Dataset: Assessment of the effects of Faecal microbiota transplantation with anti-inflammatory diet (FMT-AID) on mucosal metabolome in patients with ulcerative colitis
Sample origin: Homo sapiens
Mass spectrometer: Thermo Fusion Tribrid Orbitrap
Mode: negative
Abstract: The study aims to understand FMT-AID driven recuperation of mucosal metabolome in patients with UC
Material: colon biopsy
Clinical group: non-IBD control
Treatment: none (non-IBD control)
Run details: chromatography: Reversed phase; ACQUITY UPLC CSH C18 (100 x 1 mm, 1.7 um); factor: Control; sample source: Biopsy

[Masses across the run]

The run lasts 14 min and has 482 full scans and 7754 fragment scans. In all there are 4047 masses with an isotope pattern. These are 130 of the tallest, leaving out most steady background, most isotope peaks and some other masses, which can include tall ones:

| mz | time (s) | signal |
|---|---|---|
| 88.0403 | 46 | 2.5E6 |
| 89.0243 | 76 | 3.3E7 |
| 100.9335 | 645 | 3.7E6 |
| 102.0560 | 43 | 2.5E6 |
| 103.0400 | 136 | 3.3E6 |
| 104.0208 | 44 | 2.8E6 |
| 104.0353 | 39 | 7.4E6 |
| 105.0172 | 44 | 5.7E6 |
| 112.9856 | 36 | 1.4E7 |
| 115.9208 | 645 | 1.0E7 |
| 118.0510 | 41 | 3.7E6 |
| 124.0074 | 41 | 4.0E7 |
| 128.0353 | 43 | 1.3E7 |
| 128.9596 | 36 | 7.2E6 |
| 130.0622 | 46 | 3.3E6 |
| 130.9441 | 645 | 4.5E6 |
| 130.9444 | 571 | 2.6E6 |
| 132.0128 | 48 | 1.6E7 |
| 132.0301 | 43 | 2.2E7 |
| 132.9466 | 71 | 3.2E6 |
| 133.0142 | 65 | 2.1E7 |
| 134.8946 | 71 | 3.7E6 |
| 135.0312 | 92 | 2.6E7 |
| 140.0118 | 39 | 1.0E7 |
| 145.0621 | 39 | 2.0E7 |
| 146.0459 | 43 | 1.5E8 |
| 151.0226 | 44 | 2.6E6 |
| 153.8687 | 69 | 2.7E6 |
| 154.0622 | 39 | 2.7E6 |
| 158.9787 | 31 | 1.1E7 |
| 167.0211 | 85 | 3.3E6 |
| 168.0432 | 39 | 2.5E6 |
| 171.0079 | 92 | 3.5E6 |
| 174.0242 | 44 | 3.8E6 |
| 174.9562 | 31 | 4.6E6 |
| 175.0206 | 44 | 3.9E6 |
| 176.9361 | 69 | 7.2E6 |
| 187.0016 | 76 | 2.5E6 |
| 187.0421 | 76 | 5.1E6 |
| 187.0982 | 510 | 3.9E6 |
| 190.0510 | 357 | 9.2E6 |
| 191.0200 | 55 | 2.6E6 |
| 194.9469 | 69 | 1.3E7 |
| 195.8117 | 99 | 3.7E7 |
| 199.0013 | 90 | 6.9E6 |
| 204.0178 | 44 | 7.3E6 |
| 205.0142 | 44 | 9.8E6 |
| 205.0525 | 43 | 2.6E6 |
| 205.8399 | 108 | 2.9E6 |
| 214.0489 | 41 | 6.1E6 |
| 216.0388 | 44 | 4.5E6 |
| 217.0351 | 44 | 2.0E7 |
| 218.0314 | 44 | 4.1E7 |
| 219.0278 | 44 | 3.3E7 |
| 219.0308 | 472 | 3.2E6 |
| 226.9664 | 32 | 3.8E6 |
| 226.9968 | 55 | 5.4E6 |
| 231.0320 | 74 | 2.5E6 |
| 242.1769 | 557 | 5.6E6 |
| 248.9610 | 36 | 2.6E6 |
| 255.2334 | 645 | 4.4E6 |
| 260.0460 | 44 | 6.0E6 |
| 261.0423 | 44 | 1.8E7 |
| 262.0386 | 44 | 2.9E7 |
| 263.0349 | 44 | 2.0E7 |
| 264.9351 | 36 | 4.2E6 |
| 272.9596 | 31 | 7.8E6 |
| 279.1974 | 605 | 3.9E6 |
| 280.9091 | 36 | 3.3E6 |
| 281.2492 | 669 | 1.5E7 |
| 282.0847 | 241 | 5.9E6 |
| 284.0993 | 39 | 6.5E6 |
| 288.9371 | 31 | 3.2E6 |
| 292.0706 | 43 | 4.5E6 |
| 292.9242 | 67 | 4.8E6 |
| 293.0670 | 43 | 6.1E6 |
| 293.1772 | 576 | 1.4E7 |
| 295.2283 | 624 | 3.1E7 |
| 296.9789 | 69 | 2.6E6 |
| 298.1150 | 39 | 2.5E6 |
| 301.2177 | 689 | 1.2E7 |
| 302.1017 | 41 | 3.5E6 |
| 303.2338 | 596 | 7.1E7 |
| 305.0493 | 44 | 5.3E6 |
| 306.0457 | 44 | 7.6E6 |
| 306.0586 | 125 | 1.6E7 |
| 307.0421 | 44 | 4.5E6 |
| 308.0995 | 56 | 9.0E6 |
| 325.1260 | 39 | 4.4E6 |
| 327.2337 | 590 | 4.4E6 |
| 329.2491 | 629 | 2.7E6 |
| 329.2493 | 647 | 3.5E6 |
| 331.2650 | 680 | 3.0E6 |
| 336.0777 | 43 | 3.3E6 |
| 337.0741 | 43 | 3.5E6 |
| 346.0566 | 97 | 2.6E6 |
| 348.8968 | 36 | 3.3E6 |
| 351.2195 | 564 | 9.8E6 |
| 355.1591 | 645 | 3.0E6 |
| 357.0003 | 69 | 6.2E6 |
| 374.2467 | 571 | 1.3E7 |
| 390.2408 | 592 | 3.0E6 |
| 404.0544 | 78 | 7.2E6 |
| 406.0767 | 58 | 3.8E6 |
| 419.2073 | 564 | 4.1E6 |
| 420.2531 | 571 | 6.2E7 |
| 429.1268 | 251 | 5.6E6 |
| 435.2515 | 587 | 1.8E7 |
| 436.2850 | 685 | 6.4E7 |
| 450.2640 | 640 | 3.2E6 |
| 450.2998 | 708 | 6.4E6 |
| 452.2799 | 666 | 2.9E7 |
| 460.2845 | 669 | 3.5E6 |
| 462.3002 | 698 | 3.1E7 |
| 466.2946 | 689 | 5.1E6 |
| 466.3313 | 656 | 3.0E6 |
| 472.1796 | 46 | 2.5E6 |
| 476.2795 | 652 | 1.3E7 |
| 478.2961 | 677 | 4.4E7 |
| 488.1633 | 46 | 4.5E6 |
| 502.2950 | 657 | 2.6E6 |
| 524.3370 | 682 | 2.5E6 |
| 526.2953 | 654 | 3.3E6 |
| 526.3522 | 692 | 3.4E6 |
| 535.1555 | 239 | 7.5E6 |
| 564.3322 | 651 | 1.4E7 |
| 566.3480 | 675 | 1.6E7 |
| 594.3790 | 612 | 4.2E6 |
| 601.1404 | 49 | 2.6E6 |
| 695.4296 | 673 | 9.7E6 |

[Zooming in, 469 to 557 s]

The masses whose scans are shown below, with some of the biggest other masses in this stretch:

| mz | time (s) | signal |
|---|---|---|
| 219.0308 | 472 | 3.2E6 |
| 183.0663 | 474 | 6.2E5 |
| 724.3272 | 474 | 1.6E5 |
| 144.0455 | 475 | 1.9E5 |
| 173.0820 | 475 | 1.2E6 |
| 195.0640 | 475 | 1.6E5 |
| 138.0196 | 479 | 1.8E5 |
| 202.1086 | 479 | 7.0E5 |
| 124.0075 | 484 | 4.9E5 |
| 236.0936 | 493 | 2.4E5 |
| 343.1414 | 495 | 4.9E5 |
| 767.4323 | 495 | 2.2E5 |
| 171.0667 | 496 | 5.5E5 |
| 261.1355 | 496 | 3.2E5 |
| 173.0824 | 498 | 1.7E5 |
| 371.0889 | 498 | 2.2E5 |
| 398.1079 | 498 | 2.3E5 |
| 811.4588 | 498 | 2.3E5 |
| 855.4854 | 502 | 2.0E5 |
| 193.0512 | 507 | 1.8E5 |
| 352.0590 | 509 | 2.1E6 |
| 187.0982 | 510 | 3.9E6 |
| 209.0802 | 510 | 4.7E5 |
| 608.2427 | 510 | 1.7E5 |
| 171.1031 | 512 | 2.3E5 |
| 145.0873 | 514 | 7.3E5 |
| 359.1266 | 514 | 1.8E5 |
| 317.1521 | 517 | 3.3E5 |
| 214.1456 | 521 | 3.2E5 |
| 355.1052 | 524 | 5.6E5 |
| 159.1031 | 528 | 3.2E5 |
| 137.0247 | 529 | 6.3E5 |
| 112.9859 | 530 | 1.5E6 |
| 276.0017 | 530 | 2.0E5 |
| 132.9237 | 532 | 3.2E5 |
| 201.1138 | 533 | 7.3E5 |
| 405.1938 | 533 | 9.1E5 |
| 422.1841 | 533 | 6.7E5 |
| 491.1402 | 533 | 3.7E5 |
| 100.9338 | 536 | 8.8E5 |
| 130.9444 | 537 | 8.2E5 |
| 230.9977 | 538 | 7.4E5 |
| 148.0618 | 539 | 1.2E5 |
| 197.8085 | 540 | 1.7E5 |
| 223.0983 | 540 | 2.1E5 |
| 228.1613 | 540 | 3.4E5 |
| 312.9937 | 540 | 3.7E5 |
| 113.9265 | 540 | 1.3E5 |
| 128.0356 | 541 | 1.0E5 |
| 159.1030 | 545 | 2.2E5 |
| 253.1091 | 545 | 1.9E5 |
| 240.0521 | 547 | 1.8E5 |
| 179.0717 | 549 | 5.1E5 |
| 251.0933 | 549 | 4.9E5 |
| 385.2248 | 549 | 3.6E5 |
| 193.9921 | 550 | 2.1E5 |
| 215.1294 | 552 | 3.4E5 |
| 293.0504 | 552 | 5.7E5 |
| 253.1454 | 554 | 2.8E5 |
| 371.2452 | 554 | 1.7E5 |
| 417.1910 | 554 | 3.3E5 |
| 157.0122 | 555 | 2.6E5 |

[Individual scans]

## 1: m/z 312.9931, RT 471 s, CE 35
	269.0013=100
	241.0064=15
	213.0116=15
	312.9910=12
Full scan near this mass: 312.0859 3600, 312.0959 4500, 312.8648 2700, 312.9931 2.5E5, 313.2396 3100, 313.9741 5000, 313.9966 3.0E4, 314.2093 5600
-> C14H5N2O5S-; most likely C14H6N2O5S as [M-H]-. No structure assigned.

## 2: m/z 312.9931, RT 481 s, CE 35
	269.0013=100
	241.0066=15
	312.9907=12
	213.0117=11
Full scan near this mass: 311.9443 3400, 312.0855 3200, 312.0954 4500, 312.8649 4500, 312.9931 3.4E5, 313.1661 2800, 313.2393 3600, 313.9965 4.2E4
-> C14H5N2O5S-; most likely C14H6N2O5S as [M-H]-. No structure assigned.

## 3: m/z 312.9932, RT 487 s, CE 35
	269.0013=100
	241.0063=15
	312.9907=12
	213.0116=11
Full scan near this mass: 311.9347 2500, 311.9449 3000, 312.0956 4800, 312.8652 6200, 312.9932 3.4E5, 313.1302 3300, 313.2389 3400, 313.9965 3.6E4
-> C14H5N2O5S-; most likely C14H6N2O5S as [M-H]-. No structure assigned.

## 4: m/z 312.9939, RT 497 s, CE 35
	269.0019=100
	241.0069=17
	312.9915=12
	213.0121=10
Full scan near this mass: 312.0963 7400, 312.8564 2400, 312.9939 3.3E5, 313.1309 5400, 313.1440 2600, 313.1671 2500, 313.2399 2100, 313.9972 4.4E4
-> C14H5N2O5S-; most likely C14H6N2O5S as [M-H]-. No structure assigned.

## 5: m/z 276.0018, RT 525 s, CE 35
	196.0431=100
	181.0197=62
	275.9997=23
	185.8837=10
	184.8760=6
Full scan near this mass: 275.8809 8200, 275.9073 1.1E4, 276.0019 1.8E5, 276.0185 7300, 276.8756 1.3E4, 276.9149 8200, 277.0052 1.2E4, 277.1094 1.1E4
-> Tentatively 3-(methylthio)acetaminophen sulfate, CSc1cc(NC(C)=O)ccc1OS(=O)(=O)O or a related isomer (C9H11NO5S2, [M-H]-). Class: Organic sulfuric acids and derivatives.
Structure candidates for C9H11NO5S2 [M-H]-, most likely first:
3-(methylthio)acetaminophen sulfate, CSc1cc(NC(C)=O)ccc1OS(=O)(=O)O, p=0.41
none of these, p=0.59
Peak formulas, by exact mass:
m/z 181.0197 C8H7NO2S-•
m/z 196.0431 C9H10NO2S- (SO3 lost)
m/z 275.9997 precursor

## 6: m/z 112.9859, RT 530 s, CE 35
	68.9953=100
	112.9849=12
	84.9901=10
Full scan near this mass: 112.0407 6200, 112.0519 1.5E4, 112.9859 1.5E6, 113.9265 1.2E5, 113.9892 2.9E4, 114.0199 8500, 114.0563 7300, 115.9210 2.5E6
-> C2F3O2-; most likely C2HF3O2 as [M-H]-. No structure assigned. Class: Carboxylic acids and derivatives.
Structure candidates for C2HF3O2 [M-H]-, most likely first:
Trifluoroacetic acid, O=C(O)C(F)(F)F, p=0.49
2,2-difluoro-2-hydroxyacetyl fluoride, O=C(F)C(O)(F)F, p=0.14
none of these, p=0.37
Peak formulas, by exact mass:
m/z 68.9953 CF3- (CO2 lost)
m/z 84.9901 CF3O- (CO lost)
m/z 112.9849 precursor

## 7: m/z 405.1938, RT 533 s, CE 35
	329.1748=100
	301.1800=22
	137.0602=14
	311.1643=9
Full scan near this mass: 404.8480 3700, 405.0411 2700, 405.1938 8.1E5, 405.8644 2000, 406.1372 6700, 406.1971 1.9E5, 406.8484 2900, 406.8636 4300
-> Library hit: Cortisone; C21H28O5; [M+HCOO]-; CC12CCC(=O)C=C1CCC1C2C(=O)CC2(C)C1CCC2(O)C(=O)CO. Belongs to Lipids and lipid-like molecules / Steroids and steroid derivatives.
Peak formulas, by exact mass:
m/z 137.0602 C8H9O2-
m/z 301.1800 C19H25O3-
m/z 311.1643 C20H23O3- (C2H6O4 lost)
m/z 329.1748 C20H25O4- (C2H4O3 lost)

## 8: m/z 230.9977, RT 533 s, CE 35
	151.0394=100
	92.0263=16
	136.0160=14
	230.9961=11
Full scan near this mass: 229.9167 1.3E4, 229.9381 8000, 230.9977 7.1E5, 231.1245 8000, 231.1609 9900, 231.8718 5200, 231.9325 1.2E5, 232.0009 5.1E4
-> C8H7O6S-; most likely C8H8O6S as [M-H]-. No structure assigned.
Structure candidates for C8H8O6S [M-H]-, most likely first:
methyl-4-hydroxybenzoate O-sulfate, COC(=O)c1ccc(OS(=O)(=O)O)cc1, p=0.49
Vanillin-4-sulfate, COc1cc(C=O)ccc1OS(=O)(=O)O, p=0.04
COC(=O)c1cccc(OS(=O)(=O)O)c1 (in silico), p=0.03
none of these, p=0.44
Peak formulas, by exact mass:
m/z 92.0263 C6H4O-•
m/z 136.0160 C7H4O3-•
m/z 151.0394 C8H7O3- (SO3 lost)
m/z 230.9961 precursor

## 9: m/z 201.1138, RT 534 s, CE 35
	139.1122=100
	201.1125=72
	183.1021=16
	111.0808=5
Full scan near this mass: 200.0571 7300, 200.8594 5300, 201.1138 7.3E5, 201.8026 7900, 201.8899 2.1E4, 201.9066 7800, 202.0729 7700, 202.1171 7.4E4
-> C10H17O4-; most likely C10H18O4 as [M-H]-. No structure assigned.
Structure candidates for C10H18O4 [M-H]-, most likely first:
Sebacic acid, O=C(O)CCCCCCCCC(=O)O, p=0.16
none of these, p=0.84
Peak formulas, by exact mass:
m/z 111.0808 C7H11O- (C3H6O3 lost)
m/z 139.1122 C9H15O- (CH2O3 lost)
m/z 183.1021 C10H15O3- (H2O lost)
m/z 201.1125 precursor

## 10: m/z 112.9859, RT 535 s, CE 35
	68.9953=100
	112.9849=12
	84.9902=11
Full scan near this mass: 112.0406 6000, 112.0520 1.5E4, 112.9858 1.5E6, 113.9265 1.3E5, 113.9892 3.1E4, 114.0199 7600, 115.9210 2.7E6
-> C2F3O2-; most likely C2HF3O2 as [M-H]-. No structure assigned.
Structure candidates for C2HF3O2 [M-H]-, most likely first:
Trifluoroacetic acid, O=C(O)C(F)(F)F, p=0.49
2,2-difluoro-2-hydroxyacetyl fluoride, O=C(F)C(O)(F)F, p=0.15
difluoromethyl carbonofluoridate, O=C(F)OC(F)F, p=0.04
none of these, p=0.32
Peak formulas, by exact mass:
m/z 68.9953 CF3- (CO2 lost)
m/z 84.9902 CF3O- (CO lost)
m/z 112.9849 precursor

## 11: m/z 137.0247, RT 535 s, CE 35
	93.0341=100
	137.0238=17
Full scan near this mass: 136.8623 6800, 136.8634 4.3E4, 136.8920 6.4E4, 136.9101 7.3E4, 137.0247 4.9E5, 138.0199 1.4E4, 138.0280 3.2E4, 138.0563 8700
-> Ion formula C7H5O3-; adduct and structure open.
Peak formulas, by exact mass:
m/z 93.0341 C6H5O- (CO2 lost)
m/z 137.0238 precursor

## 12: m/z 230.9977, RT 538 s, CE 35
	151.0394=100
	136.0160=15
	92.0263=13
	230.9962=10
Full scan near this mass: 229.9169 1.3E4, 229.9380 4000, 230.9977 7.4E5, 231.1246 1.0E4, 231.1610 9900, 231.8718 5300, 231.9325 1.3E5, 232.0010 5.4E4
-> C8H7O6S-; most likely C8H8O6S as [M-H]-. No structure assigned.
Structure candidates for C8H8O6S [M-H]-, most likely first:
methyl-4-hydroxybenzoate O-sulfate, COC(=O)c1ccc(OS(=O)(=O)O)cc1, p=0.49
Vanillin-4-sulfate, COc1cc(C=O)ccc1OS(=O)(=O)O, p=0.04
COC(=O)c1cccc(OS(=O)(=O)O)c1 (in silico), p=0.03
none of these, p=0.44
Peak formulas, by exact mass:
m/z 92.0263 C6H4O-•
m/z 136.0160 C7H4O3-•
m/z 151.0394 C8H7O3- (SO3 lost)
m/z 230.9962 precursor

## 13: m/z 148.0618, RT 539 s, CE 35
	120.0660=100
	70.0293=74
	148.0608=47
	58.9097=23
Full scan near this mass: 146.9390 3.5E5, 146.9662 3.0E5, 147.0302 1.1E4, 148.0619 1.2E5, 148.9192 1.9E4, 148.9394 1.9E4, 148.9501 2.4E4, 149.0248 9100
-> Ion formula C5H10NO4-; adduct and structure open.
Peak formulas, by exact mass:
m/z 70.0293 C3H4NO- (C2H6O3 lost)
m/z 120.0660 C4H10NO3- (CO lost)
m/z 148.0608 precursor

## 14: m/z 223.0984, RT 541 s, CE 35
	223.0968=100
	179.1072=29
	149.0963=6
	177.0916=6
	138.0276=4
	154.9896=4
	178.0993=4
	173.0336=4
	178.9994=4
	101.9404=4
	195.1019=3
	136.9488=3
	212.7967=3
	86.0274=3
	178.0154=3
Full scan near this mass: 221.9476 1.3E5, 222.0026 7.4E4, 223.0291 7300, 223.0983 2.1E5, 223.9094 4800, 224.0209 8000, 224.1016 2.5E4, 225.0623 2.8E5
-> Ion formula C12H15O4-; adduct and structure open.
Peak formulas, by exact mass:
m/z 149.0963 C10H13O- (C2H2O3 lost)
m/z 177.0916 C11H13O2- (CH2O2 lost)
m/z 178.0993 C11H14O2-•
m/z 179.1072 C11H15O2- (CO2 lost)
m/z 195.1019 C11H15O3- (CO lost)
m/z 223.0968 precursor

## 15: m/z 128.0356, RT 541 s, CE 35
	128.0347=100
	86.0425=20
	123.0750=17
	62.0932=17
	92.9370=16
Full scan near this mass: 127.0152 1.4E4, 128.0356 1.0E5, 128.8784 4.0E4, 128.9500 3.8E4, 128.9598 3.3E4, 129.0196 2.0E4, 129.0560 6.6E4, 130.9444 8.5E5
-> Ion formula C5H6NO3-; adduct and structure open.

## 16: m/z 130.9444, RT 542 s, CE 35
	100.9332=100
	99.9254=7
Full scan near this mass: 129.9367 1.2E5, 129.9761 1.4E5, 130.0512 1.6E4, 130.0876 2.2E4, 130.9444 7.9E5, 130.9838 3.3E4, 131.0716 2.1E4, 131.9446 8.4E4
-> Reads as inorganic or metal-containing ion.

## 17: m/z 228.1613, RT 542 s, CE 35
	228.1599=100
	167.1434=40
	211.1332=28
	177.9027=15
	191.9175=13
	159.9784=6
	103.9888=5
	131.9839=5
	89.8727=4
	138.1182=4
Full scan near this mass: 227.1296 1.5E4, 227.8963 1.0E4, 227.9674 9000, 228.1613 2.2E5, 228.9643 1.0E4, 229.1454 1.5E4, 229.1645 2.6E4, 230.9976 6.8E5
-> Ion formula C12H22NO3-; adduct and structure open. This scan alone may not settle the call.
Peak formulas, by exact mass:
m/z 167.1434 C11H19O- (CH3NO2 lost)
m/z 211.1332 C12H19O3- (NH3 lost)
m/z 228.1599 precursor

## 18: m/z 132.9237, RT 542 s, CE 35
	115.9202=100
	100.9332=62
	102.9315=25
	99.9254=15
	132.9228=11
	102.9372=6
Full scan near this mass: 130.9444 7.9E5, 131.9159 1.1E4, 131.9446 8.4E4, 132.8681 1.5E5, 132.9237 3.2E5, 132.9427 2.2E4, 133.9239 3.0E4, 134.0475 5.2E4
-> Reads as inorganic or metal-containing ion.

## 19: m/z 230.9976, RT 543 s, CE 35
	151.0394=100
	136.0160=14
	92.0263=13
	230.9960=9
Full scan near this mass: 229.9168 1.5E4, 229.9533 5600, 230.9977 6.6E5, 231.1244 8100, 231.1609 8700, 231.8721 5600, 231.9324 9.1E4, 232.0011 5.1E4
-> C8H7O6S-; most likely C8H8O6S as [M-H]-. No structure assigned.
Structure candidates for C8H8O6S [M-H]-, most likely first:
methyl-4-hydroxybenzoate O-sulfate, COC(=O)c1ccc(OS(=O)(=O)O)cc1, p=0.49
Vanillin-4-sulfate, COc1cc(C=O)ccc1OS(=O)(=O)O, p=0.04
COC(=O)c1cccc(OS(=O)(=O)O)c1 (in silico), p=0.03
none of these, p=0.44
Peak formulas, by exact mass:
m/z 92.0263 C6H4O-•
m/z 136.0160 C7H4O3-•
m/z 151.0394 C8H7O3- (SO3 lost)
m/z 230.9960 precursor

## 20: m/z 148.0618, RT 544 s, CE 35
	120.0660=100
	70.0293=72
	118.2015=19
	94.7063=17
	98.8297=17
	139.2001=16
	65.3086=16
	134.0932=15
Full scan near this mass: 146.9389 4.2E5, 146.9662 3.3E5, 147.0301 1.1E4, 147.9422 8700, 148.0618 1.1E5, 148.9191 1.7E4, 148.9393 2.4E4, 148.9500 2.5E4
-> Ion formula C5H10NO4-; adduct and structure open.
Peak formulas, by exact mass:
m/z 70.0293 C3H4NO- (C2H6O3 lost)
m/z 120.0660 C4H10NO3- (CO lost)

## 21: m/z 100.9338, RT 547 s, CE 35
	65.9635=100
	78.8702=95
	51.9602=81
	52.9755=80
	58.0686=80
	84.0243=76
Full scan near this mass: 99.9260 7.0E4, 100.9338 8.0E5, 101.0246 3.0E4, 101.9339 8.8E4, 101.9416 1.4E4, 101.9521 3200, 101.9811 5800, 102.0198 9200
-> Reads as inorganic or metal-containing ion.

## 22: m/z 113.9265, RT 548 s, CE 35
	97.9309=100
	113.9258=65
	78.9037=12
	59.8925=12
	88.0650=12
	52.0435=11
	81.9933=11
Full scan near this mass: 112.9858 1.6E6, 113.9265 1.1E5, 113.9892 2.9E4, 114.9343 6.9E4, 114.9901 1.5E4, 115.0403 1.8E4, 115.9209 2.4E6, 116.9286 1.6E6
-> Reads as inorganic or metal-containing ion.

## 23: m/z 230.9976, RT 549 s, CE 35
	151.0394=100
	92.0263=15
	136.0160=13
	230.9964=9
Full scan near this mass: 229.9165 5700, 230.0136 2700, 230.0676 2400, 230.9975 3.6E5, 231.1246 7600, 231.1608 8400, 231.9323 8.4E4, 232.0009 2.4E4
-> C8H7O6S-; most likely C8H8O6S as [M-H]-. No structure assigned.
Structure candidates for C8H8O6S [M-H]-, most likely first:
methyl-4-hydroxybenzoate O-sulfate, COC(=O)c1ccc(OS(=O)(=O)O)cc1, p=0.49
Vanillin-4-sulfate, COc1cc(C=O)ccc1OS(=O)(=O)O, p=0.04
COC(=O)c1cccc(OS(=O)(=O)O)c1 (in silico), p=0.03
none of these, p=0.44
Peak formulas, by exact mass:
m/z 92.0263 C6H4O-•
m/z 136.0160 C7H4O3-•
m/z 151.0394 C8H7O3- (SO3 lost)
m/z 230.9964 precursor

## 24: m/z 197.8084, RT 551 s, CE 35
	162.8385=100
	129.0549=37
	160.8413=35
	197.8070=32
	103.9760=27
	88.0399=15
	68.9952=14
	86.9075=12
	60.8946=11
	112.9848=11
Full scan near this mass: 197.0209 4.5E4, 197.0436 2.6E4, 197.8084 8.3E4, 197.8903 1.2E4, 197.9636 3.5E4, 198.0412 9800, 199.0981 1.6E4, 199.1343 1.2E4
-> Reads as inorganic or metal-containing ion. The spectrum may be mixed.

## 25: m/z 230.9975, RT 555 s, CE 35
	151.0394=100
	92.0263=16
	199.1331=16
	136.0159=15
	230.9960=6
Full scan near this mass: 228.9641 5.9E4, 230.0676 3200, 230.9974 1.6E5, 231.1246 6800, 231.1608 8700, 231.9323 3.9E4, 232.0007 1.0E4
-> C8H7O6S-; most likely C8H8O6S as [M-H]-. No structure assigned.
Structure candidates for C8H8O6S [M-H]-, most likely first:
methyl-4-hydroxybenzoate O-sulfate, COC(=O)c1ccc(OS(=O)(=O)O)cc1, p=0.49
Vanillin-4-sulfate, COc1cc(C=O)ccc1OS(=O)(=O)O, p=0.04
COC(=O)c1cccc(OS(=O)(=O)O)c1 (in silico), p=0.03
none of these, p=0.44
Peak formulas, by exact mass:
m/z 92.0263 C6H4O-•
m/z 136.0159 C7H4O3-•
m/z 151.0394 C8H7O3- (SO3 lost)
m/z 230.9960 precursor

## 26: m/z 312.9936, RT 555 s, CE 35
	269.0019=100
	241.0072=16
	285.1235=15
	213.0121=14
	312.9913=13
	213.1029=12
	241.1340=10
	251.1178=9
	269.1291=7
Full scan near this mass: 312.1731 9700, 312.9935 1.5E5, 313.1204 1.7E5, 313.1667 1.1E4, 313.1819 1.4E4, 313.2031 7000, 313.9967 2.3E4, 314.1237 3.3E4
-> Tentative composition C14H5N2O5S-. This scan alone may not settle the call. The spectrum may be mixed.

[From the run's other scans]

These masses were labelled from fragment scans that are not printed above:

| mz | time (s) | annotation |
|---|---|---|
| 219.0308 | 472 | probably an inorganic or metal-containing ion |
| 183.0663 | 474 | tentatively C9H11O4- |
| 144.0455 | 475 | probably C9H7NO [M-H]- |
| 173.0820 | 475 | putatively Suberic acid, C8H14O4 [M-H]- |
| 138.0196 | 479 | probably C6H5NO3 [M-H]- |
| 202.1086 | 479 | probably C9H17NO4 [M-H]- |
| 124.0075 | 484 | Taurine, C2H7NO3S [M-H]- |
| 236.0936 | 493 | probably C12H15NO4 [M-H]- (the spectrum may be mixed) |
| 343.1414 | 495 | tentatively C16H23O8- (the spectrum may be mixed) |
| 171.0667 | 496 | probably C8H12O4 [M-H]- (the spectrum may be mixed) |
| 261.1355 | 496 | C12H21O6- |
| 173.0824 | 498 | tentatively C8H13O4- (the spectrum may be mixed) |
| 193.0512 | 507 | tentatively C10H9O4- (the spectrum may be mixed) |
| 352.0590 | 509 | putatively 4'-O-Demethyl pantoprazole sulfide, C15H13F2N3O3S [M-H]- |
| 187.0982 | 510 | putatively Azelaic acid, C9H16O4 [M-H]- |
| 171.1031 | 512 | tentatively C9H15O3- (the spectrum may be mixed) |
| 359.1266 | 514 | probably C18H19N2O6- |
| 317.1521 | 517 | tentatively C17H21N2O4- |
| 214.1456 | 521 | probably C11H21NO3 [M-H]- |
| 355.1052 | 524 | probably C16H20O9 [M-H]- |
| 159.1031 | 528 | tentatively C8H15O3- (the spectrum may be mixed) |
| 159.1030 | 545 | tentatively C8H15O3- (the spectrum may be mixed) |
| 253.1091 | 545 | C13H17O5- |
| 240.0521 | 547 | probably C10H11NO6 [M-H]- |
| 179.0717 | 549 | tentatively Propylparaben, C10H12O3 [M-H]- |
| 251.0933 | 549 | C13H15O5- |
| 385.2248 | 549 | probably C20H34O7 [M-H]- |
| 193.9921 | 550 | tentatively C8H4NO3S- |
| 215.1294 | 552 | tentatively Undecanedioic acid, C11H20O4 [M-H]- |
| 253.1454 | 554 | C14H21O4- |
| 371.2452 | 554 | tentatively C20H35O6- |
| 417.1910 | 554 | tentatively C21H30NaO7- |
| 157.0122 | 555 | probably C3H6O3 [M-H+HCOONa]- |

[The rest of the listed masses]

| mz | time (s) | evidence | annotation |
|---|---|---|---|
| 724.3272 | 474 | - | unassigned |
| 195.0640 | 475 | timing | probably [M+Na-2H]- of the molecule that gives 173.0820 (putatively Suberic acid) |
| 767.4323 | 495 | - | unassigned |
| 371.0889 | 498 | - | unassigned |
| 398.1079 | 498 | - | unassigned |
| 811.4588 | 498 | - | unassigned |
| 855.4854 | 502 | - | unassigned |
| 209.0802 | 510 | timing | probably [M+Na-2H]- of the molecule that gives 187.0982 (putatively Azelaic acid) |
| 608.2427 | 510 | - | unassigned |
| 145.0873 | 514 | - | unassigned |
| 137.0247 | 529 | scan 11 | C7H5O3- |
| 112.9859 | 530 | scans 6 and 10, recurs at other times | probably C2HF3O2 [M-H]- (perhaps background, or a peak's tail) |
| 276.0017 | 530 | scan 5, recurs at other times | tentatively 3-(methylthio)acetaminophen sulfate or an isomer, C9H11NO5S2 [M-H]- (perhaps background, or a peak's tail) |
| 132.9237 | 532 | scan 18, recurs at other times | probably an inorganic or metal-containing ion (perhaps background, or a peak's tail) |
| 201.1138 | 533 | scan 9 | probably C10H18O4 [M-H]- |
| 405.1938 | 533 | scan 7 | putatively Cortisone, C21H28O5 [M+HCOO]- |
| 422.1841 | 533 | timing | probably [M+NO3]- of the molecule that gives 405.1938 (putatively Cortisone) |
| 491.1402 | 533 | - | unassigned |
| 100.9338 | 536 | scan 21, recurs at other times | probably an inorganic or metal-containing ion (perhaps background, or a peak's tail) |
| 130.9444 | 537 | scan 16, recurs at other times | probably an inorganic or metal-containing ion (perhaps background, or a peak's tail) |
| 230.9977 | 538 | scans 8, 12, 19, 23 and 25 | probably C8H8O6S [M-H]- |
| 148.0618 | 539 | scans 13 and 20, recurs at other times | C5H10NO4- (perhaps background, or a peak's tail) |
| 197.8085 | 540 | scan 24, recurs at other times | probably an inorganic or metal-containing ion (perhaps background, or a peak's tail) |
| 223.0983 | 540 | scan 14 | C12H15O4- |
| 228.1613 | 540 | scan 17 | probably C12H22NO3- |
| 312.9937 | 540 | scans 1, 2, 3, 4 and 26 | probably C14H6N2O5S [M-H]- |
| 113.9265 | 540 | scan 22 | probably an inorganic or metal-containing ion |
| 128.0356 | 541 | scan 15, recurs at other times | probably C5H6NO3- (perhaps background, or a peak's tail) |
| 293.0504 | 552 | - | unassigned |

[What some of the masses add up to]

- At 475 s, 2 masses probably come from one molecule, putatively Suberic acid (C8H14O4): 173.0820 [M-H]- and 195.0640 [M+Na-2H]-.
- At 510 s, 2 masses probably come from one molecule, putatively Azelaic acid (C9H16O4): 187.0982 [M-H]- and 209.0802 [M+Na-2H]-.
- At 533 s, 2 masses probably come from one molecule, putatively Cortisone (C21H28O5): 405.1938 [M+HCOO]- and 422.1841 [M+NO3]-.